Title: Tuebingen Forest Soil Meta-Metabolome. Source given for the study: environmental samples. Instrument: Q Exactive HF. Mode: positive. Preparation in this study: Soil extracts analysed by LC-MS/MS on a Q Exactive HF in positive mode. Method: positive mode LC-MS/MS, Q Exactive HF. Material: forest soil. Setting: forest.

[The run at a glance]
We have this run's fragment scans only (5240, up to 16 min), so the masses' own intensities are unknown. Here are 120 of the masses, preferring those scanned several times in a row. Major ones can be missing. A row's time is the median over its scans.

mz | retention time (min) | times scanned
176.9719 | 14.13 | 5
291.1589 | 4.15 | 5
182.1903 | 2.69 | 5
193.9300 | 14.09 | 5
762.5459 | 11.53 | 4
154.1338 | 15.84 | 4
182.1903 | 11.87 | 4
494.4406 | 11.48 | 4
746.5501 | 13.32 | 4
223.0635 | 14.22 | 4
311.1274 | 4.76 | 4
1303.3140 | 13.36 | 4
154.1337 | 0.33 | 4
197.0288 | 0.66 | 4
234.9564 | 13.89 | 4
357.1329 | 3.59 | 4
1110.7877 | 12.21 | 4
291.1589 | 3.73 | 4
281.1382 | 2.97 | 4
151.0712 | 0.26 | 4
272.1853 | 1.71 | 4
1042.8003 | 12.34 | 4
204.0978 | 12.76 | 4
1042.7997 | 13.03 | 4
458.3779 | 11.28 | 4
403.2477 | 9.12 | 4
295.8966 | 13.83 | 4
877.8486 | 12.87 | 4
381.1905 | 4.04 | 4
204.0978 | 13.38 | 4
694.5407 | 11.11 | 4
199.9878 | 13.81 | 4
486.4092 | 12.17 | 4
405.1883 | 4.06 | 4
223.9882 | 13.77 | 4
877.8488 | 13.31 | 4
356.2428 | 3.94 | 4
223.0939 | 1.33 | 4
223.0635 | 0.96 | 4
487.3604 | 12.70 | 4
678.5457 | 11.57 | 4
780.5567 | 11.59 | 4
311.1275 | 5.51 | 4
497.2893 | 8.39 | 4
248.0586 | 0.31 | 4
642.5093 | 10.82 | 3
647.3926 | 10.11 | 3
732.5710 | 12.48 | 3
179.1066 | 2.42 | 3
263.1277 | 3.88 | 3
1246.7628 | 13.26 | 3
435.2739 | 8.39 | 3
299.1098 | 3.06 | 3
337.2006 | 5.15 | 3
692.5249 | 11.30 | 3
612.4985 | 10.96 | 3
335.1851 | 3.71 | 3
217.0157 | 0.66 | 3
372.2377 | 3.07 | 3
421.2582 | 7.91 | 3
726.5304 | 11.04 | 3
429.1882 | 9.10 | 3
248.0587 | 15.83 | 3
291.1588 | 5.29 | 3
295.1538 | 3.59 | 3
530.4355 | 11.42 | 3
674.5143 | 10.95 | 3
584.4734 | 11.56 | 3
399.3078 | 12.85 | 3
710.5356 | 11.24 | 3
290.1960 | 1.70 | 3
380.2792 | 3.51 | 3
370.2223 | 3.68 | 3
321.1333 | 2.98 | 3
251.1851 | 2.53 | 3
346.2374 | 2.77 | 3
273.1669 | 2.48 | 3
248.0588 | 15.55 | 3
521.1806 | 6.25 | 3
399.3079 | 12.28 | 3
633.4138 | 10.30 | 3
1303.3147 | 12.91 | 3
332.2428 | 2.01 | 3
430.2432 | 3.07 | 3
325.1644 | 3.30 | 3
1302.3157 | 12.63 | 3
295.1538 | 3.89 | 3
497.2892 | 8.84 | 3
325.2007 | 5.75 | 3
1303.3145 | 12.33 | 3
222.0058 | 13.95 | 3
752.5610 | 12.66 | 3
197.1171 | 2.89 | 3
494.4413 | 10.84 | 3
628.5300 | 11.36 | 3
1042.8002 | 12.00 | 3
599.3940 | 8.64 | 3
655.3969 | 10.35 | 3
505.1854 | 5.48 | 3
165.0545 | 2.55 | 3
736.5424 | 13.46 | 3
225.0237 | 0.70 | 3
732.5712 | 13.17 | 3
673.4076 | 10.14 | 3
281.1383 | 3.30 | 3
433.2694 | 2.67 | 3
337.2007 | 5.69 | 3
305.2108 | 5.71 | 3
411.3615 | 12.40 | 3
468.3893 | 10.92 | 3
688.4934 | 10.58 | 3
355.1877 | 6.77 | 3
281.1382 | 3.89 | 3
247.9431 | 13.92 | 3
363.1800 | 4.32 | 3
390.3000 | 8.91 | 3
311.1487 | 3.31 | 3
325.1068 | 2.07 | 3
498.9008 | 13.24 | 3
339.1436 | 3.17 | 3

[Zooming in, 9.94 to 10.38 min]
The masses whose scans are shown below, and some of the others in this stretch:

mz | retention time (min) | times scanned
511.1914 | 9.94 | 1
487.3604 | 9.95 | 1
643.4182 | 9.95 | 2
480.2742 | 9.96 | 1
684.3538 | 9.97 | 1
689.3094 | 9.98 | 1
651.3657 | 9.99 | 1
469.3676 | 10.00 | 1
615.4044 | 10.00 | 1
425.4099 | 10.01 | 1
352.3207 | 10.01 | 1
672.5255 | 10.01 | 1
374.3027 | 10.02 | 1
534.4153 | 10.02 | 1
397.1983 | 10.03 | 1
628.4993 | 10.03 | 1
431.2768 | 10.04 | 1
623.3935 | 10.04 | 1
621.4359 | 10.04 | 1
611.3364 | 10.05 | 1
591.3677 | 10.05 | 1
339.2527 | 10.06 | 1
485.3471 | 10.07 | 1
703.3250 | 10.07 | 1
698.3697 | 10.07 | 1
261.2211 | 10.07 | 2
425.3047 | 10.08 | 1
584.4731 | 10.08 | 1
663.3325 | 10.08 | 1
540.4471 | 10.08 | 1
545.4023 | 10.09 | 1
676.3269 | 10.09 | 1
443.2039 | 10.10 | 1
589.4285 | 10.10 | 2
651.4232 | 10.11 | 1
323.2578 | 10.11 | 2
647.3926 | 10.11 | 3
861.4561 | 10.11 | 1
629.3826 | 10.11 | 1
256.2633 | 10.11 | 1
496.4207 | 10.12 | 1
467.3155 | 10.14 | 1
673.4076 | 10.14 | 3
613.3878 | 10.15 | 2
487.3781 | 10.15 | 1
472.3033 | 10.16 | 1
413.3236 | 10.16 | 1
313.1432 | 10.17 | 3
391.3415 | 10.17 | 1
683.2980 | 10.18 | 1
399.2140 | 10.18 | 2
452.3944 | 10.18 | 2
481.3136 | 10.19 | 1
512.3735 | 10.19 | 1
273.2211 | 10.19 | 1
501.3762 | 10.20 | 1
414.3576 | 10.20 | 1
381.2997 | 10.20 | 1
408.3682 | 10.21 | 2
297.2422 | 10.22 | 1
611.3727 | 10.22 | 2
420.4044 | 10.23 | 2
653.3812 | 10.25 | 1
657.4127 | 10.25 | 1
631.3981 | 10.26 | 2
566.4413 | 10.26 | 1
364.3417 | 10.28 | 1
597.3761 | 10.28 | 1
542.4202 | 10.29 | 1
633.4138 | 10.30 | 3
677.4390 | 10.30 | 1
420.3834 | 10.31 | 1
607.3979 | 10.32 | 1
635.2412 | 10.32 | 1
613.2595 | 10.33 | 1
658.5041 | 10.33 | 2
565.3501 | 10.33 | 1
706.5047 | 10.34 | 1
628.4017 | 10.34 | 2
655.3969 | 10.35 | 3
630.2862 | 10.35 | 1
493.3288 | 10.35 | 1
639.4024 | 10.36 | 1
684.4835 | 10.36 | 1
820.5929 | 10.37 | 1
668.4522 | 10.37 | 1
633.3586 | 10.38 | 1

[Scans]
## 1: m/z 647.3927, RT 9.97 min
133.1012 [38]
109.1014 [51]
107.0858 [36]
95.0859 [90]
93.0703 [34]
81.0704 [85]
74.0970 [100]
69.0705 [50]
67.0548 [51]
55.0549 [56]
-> Small ions: 109.1014 C8H13+, 107.0858 C8H11+, 95.0859 C7H11+, 93.0703 C7H9+, 81.0704 C6H9+.

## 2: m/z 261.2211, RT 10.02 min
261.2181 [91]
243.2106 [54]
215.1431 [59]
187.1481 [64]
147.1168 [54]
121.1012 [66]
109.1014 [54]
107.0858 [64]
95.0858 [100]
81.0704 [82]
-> Composition C18H29O+; not identified further.
Peak assignments: 81.0704 = C6H9+; 95.0858 = C7H11+; 107.0858 = C8H11+; 109.1014 = C8H13+; 187.1481 = C14H19+ (loss of C4H10O); 243.2106 = C18H27+ (loss of H2O)

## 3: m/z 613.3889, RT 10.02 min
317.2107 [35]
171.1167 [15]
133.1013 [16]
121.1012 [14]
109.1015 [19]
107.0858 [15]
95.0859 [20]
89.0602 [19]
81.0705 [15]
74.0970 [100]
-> Small ions: 109.1015 C8H13+, 107.0858 C8H11+, 95.0859 C7H11+, 89.0602 C4H9O2+, 74.0970 C4H12N+. Often a marker: 89.0602 (polyethylene glycol unit); isomers are possible.

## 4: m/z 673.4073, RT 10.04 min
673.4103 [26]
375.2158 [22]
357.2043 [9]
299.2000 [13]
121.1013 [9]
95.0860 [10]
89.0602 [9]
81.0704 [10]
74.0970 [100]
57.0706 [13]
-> Tentative composition C40H58NaO7+. This ion alone may not settle the call. Much of the strong signal is not assigned to this ion.

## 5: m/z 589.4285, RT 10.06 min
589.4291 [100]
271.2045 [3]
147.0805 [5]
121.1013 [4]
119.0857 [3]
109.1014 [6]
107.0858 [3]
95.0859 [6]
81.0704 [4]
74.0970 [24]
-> Composition C30H62NaO9+; not identified further. This ion alone may not settle the call.
Peak assignments: 81.0704 = C6H9+; 95.0859 = C7H11+; 107.0858 = C8H11+; 109.1014 = C8H13+; 119.0857 = C9H11+; 589.4291 = C30H62NaO9+ precursor

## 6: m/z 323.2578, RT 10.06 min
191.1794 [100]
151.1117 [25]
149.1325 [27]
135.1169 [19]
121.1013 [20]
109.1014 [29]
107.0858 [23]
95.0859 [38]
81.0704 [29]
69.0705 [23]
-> Level 3: related to FA 18:2;O, with +C2H2 (+26.0157 Da). Ion C20H35O3+, neutral C20H34O3. The scaffold is a hypothesis.
Peak assignments: 69.0705 = C5H9+; 81.0704 = C6H9+; 95.0859 = C7H11+; 107.0858 = C8H11+; 109.1014 = C8H13+; 149.1325 = C11H17+; 151.1117 = C10H15O+

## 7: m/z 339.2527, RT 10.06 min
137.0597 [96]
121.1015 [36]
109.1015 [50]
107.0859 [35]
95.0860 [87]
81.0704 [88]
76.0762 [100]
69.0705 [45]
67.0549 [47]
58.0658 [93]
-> Likely formula C20H34O4 ([M+H]+, ion C20H35O4+).
Peak assignments: 67.0549 = C5H7+; 69.0705 = C5H9+; 81.0704 = C6H9+; 95.0860 = C7H11+; 107.0859 = C8H11+; 109.1015 = C8H13+; 137.0597 = C8H9O2+
Chance of each structure for C20H34O4 [M+H]+: aphidicolin, CC1(CO)C(O)CCC2(C)C1CCC1CC3CC12CCC3(O)CO: 0.12; not listed: 0.88

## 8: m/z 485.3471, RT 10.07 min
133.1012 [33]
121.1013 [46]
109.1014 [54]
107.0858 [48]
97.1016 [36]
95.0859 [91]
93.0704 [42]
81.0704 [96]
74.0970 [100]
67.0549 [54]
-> Small ions: 109.1014 C8H13+, 107.0858 C8H11+, 97.1016 C7H13+, 95.0859 C7H11+, 93.0704 C7H9+, 81.0704 C6H9+.

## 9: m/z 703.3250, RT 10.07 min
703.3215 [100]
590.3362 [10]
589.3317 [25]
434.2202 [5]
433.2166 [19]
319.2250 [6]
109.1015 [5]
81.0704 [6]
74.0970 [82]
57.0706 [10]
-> Small ions: 109.1015 C8H13+, 81.0704 C6H9+.

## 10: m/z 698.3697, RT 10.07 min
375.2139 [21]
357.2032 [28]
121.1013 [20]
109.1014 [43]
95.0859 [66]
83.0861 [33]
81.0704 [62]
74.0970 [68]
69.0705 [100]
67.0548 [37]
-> Small ions: 109.1014 C8H13+, 95.0859 C7H11+, 83.0861 C6H11+, 81.0704 C6H9+.

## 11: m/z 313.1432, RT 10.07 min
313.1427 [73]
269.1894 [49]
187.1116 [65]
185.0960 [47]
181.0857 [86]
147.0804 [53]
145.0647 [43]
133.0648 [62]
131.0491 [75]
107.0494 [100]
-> Composition C19H21O4+; not identified further.
Peak assignments: 107.0494 = C7H7O+; 131.0491 = C9H7O+; 133.0648 = C9H9O+; 145.0647 = C10H9O+; 181.0857 = C10H13O3+; 185.0960 = C13H13O+; 187.1116 = C13H15O+; 313.1427 = C19H21O4+ precursor

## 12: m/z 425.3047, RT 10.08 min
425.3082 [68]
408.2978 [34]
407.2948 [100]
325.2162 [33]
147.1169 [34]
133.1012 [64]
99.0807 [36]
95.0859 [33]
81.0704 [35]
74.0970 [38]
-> Mass differences fit H2O to 407.2948. Small ions: 99.0807 C6H11O+, 95.0859 C7H11+, 81.0704 C6H9+.

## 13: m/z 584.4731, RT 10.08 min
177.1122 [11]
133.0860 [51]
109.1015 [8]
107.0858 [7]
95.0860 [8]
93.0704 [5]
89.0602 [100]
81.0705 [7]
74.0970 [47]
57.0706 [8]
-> Composition C30H66NO9+; not identified further. Class: Organooxygen compounds.
Peak assignments: 57.0706 = C4H9+; 81.0705 = C6H9+; 89.0602 = C4H9O2+; 93.0704 = C7H9+; 95.0860 = C7H11+; 107.0858 = C8H11+; 109.1015 = C8H13+; 177.1122 = C8H17O4+

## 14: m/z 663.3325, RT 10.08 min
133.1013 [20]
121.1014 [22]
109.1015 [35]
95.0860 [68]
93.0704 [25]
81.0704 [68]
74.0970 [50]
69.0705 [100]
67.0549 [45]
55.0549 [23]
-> Small ions: 109.1015 C8H13+, 95.0860 C7H11+, 93.0704 C7H9+.

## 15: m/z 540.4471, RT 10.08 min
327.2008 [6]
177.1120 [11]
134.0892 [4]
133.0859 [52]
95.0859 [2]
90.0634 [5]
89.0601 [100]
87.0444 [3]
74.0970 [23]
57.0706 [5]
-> Composition C28H62NO8+; not identified further.
Peak assignments: 57.0706 = C4H9+; 327.2008 = C14H31O8+

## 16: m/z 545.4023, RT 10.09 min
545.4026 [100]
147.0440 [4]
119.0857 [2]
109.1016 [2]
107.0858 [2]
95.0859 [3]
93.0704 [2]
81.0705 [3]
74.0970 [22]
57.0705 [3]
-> Tentative composition C33H54NO5+. The selected precursor is its M+1 isotope peak.

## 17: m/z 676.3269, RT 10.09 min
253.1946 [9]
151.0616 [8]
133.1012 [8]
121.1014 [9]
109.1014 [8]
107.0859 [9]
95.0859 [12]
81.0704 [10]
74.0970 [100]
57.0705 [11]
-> Small ions: 151.0616 C6H7N4O+, 109.1014 C8H13+, 107.0859 C8H11+, 95.0859 C7H11+, 81.0704 C6H9+.

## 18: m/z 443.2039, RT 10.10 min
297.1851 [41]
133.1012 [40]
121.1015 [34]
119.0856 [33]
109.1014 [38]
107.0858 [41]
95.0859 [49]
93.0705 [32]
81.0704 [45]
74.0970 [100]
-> Small ions: 119.0856 C9H11+, 109.1014 C8H13+, 107.0858 C8H11+, 95.0859 C7H11+, 81.0704 C6H9+.

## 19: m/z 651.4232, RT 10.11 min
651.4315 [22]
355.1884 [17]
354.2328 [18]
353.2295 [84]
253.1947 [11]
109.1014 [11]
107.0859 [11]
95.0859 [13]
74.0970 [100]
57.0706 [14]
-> Small ions: 109.1014 C8H13+, 107.0859 C8H11+, 95.0859 C7H11+.

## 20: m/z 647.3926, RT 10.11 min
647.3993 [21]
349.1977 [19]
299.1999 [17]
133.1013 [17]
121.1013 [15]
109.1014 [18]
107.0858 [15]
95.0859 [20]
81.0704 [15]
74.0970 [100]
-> Small ions: 109.1014 C8H13+, 107.0858 C8H11+, 95.0859 C7H11+.

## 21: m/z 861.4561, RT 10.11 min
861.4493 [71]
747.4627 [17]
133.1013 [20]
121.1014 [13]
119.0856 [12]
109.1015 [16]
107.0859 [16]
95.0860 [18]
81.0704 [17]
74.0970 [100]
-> Small ions: 119.0856 C9H11+, 109.1015 C8H13+, 107.0859 C8H11+, 95.0860 C7H11+, 81.0704 C6H9+.

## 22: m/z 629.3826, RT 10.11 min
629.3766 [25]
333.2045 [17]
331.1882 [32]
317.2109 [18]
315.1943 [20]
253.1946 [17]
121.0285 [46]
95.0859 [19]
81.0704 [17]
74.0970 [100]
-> Tentative composition C40H53O6+. This ion alone may not settle the call.
Peak assignments: 81.0704 = C6H9+; 95.0859 = C7H11+; 121.0285 = C7H5O2+; 253.1946 = C19H25+; 317.2109 = C20H29O3+

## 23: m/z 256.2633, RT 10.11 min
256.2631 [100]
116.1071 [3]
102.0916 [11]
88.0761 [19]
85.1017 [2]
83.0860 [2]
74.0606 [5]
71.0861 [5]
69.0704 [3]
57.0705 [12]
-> Composition C16H34NO+; not identified further. Possibly formed in the source.
Peak assignments: 57.0705 = C4H9+; 69.0704 = C5H9+; 71.0861 = C5H11+; 74.0606 = C3H8NO+; 83.0860 = C6H11+; 85.1017 = C6H13+; 88.0761 = C4H10NO+; 102.0916 = C5H12NO+; 116.1071 = C6H14NO+; 256.2631 = C16H34NO+ precursor

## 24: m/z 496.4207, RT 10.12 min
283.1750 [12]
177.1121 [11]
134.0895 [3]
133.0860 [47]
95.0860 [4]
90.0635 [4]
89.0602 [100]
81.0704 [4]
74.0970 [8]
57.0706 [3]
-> Likely formula C26H54O7 ([M+NH4]+, ion C26H58NO7+).
Peak assignments: 95.0860 = C7H11+; 283.1750 = C12H27O7+

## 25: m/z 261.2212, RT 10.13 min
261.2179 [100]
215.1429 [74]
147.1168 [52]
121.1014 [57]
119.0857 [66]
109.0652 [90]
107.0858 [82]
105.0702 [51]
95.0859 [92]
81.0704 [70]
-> Composition C18H29O+; not identified further.
Peak assignments: 81.0704 = C6H9+; 95.0859 = C7H11+; 105.0702 = C8H9+; 107.0858 = C8H11+; 109.0652 = C7H9O+; 119.0857 = C9H11+

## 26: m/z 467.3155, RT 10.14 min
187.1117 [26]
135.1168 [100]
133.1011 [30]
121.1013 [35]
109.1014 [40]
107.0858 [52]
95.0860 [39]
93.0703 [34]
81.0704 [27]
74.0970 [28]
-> Tentative composition C30H43O4+.
Peak assignments: 81.0704 = C6H9+; 93.0703 = C7H9+; 95.0860 = C7H11+; 107.0858 = C8H11+; 109.1014 = C8H13+; 187.1117 = C13H15O+

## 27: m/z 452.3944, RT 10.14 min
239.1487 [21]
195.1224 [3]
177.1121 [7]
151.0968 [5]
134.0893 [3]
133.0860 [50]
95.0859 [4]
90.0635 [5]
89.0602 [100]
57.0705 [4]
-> Likely CCCCCCCCCCCCCCOCCOCCOCCOCCOCCO or a close isomer (C24H50O6, [M+NH4]+).
Peak assignments: 151.0968 = C6H15O4+; 239.1487 = C10H23O6+

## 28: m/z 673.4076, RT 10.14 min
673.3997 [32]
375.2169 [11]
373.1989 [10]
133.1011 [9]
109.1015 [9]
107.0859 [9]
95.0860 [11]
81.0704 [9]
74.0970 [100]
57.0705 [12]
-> Tentative composition C40H58NaO7+. This ion alone may not settle the call. Much of the strong signal is not assigned to this ion.

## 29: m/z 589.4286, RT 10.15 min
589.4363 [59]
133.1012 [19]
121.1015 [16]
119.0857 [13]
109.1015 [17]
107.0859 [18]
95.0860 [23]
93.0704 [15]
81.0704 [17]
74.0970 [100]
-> Small ions: 119.0857 C9H11+, 109.1015 C8H13+, 107.0859 C8H11+, 95.0860 C7H11+, 93.0704 C7H9+, 81.0704 C6H9+.

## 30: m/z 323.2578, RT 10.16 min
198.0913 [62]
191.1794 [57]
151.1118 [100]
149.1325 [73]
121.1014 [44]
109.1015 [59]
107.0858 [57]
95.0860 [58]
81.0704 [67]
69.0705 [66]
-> Likely formula C20H34O3 ([M+H]+, ion C20H35O3+).
Peak assignments: 69.0705 = C5H9+; 81.0704 = C6H9+; 95.0860 = C7H11+; 107.0858 = C8H11+; 109.1015 = C8H13+; 149.1325 = C11H17+; 151.1118 = C10H15O+; 191.1794 = C14H23+

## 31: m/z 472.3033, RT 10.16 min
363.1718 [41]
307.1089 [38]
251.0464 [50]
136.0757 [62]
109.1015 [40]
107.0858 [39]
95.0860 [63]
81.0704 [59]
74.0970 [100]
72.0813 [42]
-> Small ions: 136.0757 C8H10NO+, 109.1015 C8H13+, 107.0858 C8H11+, 95.0860 C7H11+, 81.0704 C6H9+. Often a marker: 136.0757 (tyrosine immonium); isomers are possible.

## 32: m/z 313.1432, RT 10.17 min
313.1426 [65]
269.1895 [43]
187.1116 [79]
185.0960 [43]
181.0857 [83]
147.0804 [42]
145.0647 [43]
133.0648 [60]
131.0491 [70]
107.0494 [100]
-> Composition C19H21O4+; not identified further.
Peak assignments: 107.0494 = C7H7O+; 131.0491 = C9H7O+; 133.0648 = C9H9O+; 145.0647 = C10H9O+; 181.0857 = C10H13O3+; 185.0960 = C13H13O+; 187.1116 = C13H15O+; 313.1426 = C19H21O4+ precursor

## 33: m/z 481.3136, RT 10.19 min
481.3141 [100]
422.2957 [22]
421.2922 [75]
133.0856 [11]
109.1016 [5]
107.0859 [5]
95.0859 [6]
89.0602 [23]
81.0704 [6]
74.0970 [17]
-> Likely formula C25H46O7 ([M+Na]+, ion C25H46NaO7+). This scan alone may not settle the call.
Peak assignments: 81.0704 = C6H9+; 95.0859 = C7H11+; 107.0859 = C8H11+; 109.1016 = C8H13+; 421.2922 = C23H42NaO5+ (loss of C2H4O2); 481.3141 = C25H46NaO7+ precursor

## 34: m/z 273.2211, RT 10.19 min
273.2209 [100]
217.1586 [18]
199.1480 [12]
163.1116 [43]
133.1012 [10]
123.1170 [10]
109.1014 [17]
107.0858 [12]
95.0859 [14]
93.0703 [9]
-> Composition C19H29O+; not identified further.
Peak assignments: 93.0703 = C7H9+; 95.0859 = C7H11+; 107.0858 = C8H11+; 109.1014 = C8H13+; 123.1170 = C9H15+; 163.1116 = C11H15O+; 199.1480 = C15H19+ (loss of C4H10O); 217.1586 = C15H21O+ (loss of C4H8); 273.2209 = C19H29O+ precursor

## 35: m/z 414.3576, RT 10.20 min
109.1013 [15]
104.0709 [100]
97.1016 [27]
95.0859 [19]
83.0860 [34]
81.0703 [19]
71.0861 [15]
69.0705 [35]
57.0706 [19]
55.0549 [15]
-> Composition C24H48NO4+; not identified further.
Peak assignments: 55.0549 = C4H7+; 57.0706 = C4H9+; 69.0705 = C5H9+; 71.0861 = C5H11+; 81.0703 = C6H9+; 83.0860 = C6H11+; 95.0859 = C7H11+; 97.1016 = C7H13+; 104.0709 = C4H10NO2+; 109.1013 = C8H13+

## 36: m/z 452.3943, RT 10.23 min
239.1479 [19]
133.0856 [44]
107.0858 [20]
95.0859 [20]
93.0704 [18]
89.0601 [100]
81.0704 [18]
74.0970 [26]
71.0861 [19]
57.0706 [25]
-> Tentative composition C24H54NO6+. This scan alone may not settle the call.
Peak assignments: 57.0706 = C4H9+; 71.0861 = C5H11+; 81.0704 = C6H9+; 93.0704 = C7H9+; 95.0859 = C7H11+; 107.0858 = C8H11+

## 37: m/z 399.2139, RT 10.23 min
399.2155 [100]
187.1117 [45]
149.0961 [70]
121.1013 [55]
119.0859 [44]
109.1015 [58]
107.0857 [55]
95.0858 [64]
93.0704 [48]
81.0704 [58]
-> Likely formula C22H32O5 ([M+Na]+, ion C22H32NaO5+).
Peak assignments: 81.0704 = C6H9+; 93.0704 = C7H9+; 95.0858 = C7H11+; 107.0857 = C8H11+; 109.1015 = C8H13+; 119.0859 = C9H11+; 187.1117 = C13H15O+; 399.2155 = C22H32NaO5+ precursor

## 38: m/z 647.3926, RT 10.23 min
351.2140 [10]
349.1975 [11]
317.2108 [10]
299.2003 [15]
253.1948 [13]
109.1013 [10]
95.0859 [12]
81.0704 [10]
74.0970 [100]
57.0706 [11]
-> Small ions: 109.1013 C8H13+, 95.0859 C7H11+, 81.0704 C6H9+.

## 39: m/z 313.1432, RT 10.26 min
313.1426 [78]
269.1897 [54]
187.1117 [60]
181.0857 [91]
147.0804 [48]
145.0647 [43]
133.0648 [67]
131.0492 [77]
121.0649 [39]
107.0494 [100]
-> Composition C19H21O4+; not identified further.
Peak assignments: 107.0494 = C7H7O+; 121.0649 = C8H9O+; 131.0492 = C9H7O+; 133.0648 = C9H9O+; 145.0647 = C10H9O+; 181.0857 = C10H13O3+; 187.1117 = C13H15O+; 313.1426 = C19H21O4+ precursor

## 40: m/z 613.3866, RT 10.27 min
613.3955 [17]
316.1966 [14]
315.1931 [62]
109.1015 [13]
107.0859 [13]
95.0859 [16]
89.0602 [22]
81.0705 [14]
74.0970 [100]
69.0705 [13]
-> Small ions: 109.1015 C8H13+, 107.0859 C8H11+, 95.0859 C7H11+, 89.0602 C4H9O2+. Often a marker: 89.0602 (polyethylene glycol unit); isomers are possible.

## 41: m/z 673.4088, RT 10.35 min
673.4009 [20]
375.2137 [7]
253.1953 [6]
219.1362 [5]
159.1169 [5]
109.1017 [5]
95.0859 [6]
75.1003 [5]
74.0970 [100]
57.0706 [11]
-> Small ions: 109.1017 C8H13+, 95.0859 C7H11+.

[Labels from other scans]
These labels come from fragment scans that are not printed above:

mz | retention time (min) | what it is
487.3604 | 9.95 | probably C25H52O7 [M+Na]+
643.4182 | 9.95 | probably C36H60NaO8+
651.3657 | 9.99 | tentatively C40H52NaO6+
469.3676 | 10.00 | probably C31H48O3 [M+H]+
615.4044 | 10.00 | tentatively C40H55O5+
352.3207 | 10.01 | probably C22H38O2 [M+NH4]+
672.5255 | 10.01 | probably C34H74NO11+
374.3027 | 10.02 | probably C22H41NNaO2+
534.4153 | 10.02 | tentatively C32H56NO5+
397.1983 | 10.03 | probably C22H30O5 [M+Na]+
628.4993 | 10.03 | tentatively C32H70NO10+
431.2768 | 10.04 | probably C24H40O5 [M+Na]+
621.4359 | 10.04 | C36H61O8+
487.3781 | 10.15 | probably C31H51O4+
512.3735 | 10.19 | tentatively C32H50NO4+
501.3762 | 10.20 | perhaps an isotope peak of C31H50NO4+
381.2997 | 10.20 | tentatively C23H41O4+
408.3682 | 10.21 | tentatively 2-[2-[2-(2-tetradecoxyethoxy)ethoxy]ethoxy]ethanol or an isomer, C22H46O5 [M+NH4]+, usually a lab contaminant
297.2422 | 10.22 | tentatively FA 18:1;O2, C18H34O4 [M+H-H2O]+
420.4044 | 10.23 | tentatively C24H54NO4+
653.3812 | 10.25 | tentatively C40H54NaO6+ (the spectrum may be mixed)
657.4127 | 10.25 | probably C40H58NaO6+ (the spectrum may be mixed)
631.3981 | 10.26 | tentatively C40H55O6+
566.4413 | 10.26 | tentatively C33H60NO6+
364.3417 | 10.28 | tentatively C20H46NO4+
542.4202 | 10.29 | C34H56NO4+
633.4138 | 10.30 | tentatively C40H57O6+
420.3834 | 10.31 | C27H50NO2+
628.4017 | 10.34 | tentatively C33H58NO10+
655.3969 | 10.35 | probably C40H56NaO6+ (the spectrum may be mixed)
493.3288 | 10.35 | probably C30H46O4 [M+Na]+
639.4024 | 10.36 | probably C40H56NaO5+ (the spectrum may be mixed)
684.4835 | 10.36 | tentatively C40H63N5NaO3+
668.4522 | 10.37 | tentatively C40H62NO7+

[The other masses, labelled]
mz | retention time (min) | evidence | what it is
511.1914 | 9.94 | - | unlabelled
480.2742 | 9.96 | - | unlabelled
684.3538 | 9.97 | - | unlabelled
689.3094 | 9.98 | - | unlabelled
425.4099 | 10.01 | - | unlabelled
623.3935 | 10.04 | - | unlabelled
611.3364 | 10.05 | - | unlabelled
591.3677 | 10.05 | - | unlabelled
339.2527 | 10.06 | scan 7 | probably C20H34O4 [M+H]+
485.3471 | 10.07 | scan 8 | unlabelled
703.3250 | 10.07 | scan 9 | unlabelled
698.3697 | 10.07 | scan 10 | unlabelled
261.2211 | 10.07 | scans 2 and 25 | C18H29O+
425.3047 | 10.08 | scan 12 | unlabelled
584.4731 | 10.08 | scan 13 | C30H66NO9+
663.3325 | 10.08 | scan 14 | unlabelled
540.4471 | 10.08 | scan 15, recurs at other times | C28H62NO8+ (perhaps background, or a peak's tail)
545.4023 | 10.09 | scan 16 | perhaps an isotope peak of C33H54NO5+
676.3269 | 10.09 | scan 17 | unlabelled
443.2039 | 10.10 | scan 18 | unlabelled
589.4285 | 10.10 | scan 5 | probably C30H62NaO9+
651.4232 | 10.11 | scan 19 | unlabelled
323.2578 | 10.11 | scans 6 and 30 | probably C20H34O3 [M+H]+
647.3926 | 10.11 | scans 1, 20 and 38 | unlabelled
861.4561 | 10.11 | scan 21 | unlabelled
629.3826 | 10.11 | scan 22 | tentatively C40H53O6+
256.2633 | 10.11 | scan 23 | C16H34NO+
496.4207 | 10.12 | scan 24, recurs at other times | probably C26H54O7 [M+NH4]+ (perhaps background, or a peak's tail)
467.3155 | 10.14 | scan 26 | tentatively C30H43O4+
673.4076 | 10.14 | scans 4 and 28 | tentatively C40H58NaO7+ (the spectrum may be mixed)
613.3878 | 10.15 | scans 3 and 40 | unlabelled
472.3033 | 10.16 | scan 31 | unlabelled
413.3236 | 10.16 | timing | probably [M+Na]+ of the molecule that gives 408.3682 (C22H46O5), usually a lab contaminant
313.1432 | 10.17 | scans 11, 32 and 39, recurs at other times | C19H21O4+ (perhaps background, or a peak's tail)
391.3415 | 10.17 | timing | probably [M+H]+ of the molecule that gives 408.3682 (C22H46O5), usually a lab contaminant
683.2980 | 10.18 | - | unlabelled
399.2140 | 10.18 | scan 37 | probably C22H32O5 [M+Na]+
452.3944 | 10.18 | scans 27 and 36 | likely CCCCCCCCCCCCCCOCCOCCOCCOCCOCCO or an isomer, C24H50O6 [M+NH4]+, usually a lab contaminant
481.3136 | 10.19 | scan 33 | probably C25H46O7 [M+Na]+
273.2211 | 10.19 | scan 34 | C19H29O+
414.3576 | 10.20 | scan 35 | C24H48NO4+
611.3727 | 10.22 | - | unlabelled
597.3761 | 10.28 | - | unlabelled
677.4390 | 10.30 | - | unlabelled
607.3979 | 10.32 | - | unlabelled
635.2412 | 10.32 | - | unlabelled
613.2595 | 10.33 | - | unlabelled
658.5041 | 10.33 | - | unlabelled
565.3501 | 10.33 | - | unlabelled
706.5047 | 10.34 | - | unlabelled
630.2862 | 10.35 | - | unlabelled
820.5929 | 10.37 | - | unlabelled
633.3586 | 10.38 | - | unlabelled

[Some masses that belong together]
- At 10.21 min, 3 masses probably come from one molecule, tentatively 2-[2-[2-(2-tetradecoxyethoxy)ethoxy]ethoxy]ethanol or an isomer (C22H46O5), usually a lab contaminant: 408.3682 [M+NH4]+, 391.3415 [M+H]+ and 413.3236 [M+Na]+.